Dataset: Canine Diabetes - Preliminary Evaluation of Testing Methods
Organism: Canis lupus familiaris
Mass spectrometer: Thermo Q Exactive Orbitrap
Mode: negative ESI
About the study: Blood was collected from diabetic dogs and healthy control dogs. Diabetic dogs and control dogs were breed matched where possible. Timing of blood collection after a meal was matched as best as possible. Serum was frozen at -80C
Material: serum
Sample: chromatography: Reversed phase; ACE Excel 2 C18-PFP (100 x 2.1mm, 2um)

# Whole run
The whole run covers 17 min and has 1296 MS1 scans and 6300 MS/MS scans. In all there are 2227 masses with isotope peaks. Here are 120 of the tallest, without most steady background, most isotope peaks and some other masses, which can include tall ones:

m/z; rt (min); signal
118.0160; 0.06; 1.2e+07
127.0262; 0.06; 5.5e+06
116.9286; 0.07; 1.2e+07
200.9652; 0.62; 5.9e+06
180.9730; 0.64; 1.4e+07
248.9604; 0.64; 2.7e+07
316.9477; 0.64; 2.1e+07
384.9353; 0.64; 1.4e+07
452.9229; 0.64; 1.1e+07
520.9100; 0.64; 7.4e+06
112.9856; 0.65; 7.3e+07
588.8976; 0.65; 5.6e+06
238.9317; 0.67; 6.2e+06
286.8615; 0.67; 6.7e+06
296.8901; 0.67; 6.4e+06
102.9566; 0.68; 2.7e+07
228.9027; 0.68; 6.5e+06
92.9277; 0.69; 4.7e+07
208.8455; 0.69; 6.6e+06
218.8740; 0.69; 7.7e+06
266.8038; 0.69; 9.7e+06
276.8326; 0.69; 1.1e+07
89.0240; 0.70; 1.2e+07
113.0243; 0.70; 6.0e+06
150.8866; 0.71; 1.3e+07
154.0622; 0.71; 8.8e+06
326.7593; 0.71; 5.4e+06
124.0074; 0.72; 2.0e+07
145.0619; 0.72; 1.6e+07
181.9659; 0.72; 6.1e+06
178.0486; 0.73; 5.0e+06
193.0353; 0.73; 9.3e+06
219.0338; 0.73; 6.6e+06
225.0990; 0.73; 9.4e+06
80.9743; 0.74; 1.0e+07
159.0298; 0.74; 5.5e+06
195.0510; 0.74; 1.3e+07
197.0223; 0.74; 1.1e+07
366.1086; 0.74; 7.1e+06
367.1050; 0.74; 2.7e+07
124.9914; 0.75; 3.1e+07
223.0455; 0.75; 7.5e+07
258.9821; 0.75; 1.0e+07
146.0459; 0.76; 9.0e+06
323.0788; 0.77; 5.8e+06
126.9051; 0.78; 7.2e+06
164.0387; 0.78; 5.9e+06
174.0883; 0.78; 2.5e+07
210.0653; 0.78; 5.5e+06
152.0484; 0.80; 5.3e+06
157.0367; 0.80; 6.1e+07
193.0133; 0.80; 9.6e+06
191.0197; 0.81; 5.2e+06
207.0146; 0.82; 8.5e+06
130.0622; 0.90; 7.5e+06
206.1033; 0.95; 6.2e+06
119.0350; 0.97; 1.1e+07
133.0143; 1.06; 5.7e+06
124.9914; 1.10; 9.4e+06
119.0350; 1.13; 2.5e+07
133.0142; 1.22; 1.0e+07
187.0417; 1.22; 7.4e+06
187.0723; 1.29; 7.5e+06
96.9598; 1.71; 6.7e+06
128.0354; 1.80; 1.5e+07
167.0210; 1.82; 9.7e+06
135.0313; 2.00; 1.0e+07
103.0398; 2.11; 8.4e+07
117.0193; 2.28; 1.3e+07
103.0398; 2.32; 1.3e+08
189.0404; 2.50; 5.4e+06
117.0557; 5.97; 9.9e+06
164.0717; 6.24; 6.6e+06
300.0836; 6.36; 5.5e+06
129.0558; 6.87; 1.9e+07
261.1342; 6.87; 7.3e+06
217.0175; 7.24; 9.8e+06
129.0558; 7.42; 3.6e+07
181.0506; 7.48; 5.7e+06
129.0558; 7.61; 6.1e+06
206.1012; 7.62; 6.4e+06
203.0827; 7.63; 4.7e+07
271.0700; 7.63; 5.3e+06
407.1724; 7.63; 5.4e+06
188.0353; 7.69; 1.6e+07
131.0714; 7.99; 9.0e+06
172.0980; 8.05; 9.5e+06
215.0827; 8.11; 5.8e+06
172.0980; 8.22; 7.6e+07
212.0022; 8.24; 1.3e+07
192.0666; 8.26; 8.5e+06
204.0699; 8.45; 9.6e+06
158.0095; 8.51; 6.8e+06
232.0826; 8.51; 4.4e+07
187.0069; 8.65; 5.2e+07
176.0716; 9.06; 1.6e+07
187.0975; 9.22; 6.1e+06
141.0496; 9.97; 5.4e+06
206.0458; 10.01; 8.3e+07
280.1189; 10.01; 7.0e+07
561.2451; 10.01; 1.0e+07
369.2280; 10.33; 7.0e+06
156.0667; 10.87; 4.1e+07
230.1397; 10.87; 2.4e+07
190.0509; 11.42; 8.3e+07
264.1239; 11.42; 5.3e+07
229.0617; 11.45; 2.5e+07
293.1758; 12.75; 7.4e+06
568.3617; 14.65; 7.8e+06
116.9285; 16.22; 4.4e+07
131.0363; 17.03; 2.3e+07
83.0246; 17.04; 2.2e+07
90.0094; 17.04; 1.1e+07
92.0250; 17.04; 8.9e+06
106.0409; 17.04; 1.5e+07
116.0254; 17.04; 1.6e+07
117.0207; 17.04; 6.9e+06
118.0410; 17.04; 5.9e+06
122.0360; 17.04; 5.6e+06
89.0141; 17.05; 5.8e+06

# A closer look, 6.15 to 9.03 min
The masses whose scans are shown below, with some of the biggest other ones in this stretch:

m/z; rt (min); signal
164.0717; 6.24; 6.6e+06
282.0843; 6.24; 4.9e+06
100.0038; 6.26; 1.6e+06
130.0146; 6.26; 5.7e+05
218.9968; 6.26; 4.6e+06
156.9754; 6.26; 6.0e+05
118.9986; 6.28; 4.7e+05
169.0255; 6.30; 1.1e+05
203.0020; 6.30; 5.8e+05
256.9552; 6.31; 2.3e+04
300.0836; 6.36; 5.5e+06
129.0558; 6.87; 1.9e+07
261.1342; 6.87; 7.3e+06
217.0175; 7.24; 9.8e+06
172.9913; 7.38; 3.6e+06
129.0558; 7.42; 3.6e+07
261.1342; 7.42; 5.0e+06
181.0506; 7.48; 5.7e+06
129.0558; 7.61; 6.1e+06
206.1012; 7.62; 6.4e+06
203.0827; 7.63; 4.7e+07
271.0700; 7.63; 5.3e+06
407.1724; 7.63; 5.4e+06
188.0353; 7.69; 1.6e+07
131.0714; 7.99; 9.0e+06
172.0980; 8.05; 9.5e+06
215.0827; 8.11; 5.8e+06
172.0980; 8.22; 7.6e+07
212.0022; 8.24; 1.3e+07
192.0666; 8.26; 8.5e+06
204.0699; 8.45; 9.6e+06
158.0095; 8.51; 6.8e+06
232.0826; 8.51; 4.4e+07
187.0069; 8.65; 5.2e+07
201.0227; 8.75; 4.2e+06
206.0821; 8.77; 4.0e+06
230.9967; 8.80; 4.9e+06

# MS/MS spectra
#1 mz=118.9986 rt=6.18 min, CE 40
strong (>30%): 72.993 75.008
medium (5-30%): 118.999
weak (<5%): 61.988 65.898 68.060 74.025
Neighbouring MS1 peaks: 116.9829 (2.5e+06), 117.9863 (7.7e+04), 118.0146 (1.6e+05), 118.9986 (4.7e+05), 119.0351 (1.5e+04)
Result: Fragments: 75.008 C2H3O3-, 72.993 C2HO3-. Composition C3H3O5-; not identified further. Estimated probability 1.00.

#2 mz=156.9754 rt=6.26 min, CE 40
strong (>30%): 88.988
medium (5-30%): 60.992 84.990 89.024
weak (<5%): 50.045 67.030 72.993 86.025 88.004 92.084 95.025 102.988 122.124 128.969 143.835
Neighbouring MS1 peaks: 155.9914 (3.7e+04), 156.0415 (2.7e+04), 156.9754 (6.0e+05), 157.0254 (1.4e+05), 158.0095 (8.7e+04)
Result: Probably not a sample metabolite as such: magnesium adduct ion, MgC5H2O3Na-. Estimated probability 0.51.

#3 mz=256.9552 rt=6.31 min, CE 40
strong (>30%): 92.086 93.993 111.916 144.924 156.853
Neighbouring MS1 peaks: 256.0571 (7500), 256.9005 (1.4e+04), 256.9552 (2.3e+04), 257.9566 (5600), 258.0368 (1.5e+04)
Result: Reads as inorganic or metal-containing ion. Estimated probability 0.65.

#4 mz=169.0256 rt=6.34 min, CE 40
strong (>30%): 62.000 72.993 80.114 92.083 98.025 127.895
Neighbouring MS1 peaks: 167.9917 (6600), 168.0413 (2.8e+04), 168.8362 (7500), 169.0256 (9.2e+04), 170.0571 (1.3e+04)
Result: Assigned ions: 98.025 C4H4NO2-, 72.993 C2HO3-. Ion formula probably C6H5N2O4-. Estimated probability 0.85.

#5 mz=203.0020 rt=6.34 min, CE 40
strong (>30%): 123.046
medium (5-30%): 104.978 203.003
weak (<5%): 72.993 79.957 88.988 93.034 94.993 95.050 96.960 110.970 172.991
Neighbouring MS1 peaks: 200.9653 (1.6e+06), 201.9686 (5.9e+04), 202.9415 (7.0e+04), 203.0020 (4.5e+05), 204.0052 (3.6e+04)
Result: Ion C7H7O5S-, likely [M-H]- of C7H8O5S; structure open. Estimated probability 0.98. Likely class: Organic sulfuric acids and derivatives.
Possible structures for C7H8O5S [M-H]- (probability):
  [3-(hydroxymethyl)phenyl] hydrogen sulfate, O=S(=O)(O)Oc1cccc(CO)c1 (in silico) (0.07)
  O=S(=O)(O)Oc1ccccc1CO (in silico) (0.06)
  [4-(hydroxymethyl)phenyl] hydrogen sulfate, O=S(=O)(O)Oc1ccc(CO)cc1 (in silico) (0.03)
  none of these (0.84)

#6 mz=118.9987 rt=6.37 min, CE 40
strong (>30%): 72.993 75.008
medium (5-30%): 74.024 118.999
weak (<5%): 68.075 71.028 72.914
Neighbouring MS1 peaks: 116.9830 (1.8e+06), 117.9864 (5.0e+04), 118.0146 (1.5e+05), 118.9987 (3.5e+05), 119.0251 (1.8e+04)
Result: Fragment formulas: 75.008 C2H3O3-, 72.993 C2HO3-. Composition C3H3O5-; not identified further. Estimated probability 1.00.

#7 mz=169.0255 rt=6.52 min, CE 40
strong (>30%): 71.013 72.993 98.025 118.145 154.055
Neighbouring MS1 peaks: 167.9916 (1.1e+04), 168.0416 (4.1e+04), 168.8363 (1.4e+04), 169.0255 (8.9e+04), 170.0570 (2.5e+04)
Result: Peaks explained: 98.025 C4H4NO2-, 72.993 C2HO3-, 71.013 C3H3O2-. Composition C6H5N2O4-; not identified further. Estimated probability 0.96.

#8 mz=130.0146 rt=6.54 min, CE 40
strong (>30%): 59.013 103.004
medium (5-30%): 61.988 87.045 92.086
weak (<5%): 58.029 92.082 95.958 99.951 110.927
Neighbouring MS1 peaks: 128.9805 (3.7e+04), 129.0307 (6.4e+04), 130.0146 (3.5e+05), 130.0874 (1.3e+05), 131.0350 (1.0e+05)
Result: Peaks explained: 103.004 C3H3O4-, 59.013 C2H3O2-. Composition C4H4NO4-; not identified further. Estimated probability 0.98.

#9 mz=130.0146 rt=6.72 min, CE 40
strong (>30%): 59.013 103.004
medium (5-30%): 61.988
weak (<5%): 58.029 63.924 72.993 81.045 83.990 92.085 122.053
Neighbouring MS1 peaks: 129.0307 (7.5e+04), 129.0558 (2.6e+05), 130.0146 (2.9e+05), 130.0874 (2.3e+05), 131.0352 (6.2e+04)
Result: Peaks explained: 103.004 C3H3O4-, 72.993 C2HO3-, 59.013 C2H3O2-. Composition C4H4NO4-; not identified further. Estimated probability 0.98.

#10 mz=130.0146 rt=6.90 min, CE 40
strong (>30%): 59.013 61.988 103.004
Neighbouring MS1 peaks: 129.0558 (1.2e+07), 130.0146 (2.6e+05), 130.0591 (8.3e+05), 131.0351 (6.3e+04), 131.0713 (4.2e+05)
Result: Fragments: 103.004 C3H3O4-, 59.013 C2H3O2-. Composition C4H4NO4-; not identified further. Estimated probability 0.98.

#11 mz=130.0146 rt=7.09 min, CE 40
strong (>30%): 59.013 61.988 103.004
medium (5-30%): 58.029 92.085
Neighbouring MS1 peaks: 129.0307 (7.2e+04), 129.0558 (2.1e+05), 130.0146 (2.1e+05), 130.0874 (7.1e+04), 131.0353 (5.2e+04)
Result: Peaks explained: 103.004 C3H3O4-, 59.013 C2H3O2-, 58.029 C2H4NO-. Composition C4H4NO4-; not identified further. Estimated probability 0.98.

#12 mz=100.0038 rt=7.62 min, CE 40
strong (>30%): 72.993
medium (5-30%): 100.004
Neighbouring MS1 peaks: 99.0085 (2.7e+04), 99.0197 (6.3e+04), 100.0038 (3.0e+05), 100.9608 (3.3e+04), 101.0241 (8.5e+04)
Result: Ion C3H2NO3-, likely [M-H]- of C3H3NO3; structure open. This scan alone may not settle the call. Estimated probability 0.71.
Possible structures for C3H3NO3 [M-H]- (probability):
  4-hydroxy-2H-1,2-oxazol-5-one, O=c1o[nH]cc1O (0.07)
  2-cyano-2-hydroxyacetic acid, N#CC(O)C(=O)O (in silico) (0.04)
  none of these (0.89)

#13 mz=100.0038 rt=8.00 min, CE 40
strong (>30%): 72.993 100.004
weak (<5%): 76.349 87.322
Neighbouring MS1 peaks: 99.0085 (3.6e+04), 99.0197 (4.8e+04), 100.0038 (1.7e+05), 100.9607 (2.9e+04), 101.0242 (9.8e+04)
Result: Ion C3H2NO3-, likely [M-H]- of C3H3NO3; structure open. This scan alone may not settle the call. Estimated probability 0.72.
Possible structures for C3H3NO3 [M-H]- (probability):
  2-cyano-2-hydroxyacetic acid, N#CC(O)C(=O)O (in silico) (0.11)
  4-hydroxy-2H-1,2-oxazol-5-one, O=c1o[nH]cc1O (0.03)
  none of these (0.86)

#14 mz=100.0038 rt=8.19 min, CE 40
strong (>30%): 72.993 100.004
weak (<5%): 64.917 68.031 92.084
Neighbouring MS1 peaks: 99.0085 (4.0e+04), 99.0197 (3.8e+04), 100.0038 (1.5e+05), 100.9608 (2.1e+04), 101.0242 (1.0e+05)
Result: Ion formula probably C3H2NO3-. Estimated probability 0.61.

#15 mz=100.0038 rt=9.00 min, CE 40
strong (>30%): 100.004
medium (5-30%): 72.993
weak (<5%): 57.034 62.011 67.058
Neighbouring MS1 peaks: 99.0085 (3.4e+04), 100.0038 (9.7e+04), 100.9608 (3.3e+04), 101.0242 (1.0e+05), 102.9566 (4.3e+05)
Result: Ion formula probably C3H2NO3-. Estimated probability 0.54.

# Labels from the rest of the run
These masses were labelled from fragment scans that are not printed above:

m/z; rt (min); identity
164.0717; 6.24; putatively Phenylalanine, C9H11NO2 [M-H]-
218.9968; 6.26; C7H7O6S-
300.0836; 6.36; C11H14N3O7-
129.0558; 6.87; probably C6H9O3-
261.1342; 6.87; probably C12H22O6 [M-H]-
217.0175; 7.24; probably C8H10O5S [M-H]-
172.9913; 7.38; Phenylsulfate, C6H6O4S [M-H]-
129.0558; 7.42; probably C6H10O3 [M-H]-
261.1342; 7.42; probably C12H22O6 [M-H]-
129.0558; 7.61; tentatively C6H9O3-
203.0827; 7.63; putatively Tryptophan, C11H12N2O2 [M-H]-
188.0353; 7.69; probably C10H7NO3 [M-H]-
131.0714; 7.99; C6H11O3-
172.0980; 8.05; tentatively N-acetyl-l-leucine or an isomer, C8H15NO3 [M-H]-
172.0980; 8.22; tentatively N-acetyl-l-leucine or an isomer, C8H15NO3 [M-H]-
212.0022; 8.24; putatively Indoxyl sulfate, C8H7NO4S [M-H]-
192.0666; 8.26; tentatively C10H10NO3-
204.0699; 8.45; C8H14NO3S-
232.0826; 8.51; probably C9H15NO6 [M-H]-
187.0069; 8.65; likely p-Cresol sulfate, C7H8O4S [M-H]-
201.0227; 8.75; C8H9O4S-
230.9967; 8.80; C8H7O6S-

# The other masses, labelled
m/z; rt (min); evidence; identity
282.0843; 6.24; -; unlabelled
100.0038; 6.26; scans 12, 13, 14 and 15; probably C3H3NO3 [M-H]-
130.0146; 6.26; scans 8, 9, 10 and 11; C4H4NO4-
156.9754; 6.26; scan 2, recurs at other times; probably a magnesium adduct ion (perhaps background, or a peak's tail)
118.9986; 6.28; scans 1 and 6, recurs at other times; C3H3O5- (perhaps background, or a peak's tail)
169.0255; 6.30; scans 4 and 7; tentatively C6H5N2O4-
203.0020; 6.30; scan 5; probably C7H8O5S [M-H]-
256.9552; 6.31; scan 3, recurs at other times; probably an inorganic or metal-containing ion (perhaps background, or a peak's tail)
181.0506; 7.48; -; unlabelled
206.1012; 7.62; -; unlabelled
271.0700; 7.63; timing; probably [M-H+HCOONa]- of the molecule that gives 203.0827 (putatively Tryptophan)
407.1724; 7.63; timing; probably [2M-H]- of the molecule that gives 203.0827 (putatively Tryptophan)
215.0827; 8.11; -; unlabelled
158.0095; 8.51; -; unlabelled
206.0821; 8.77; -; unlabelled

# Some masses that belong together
- At 7.63 min, 3 masses probably come from one molecule, putatively Tryptophan (C11H12N2O2): 203.0827 [M-H]-, 271.0700 [M-H+HCOONa]- and 407.1724 [2M-H]-.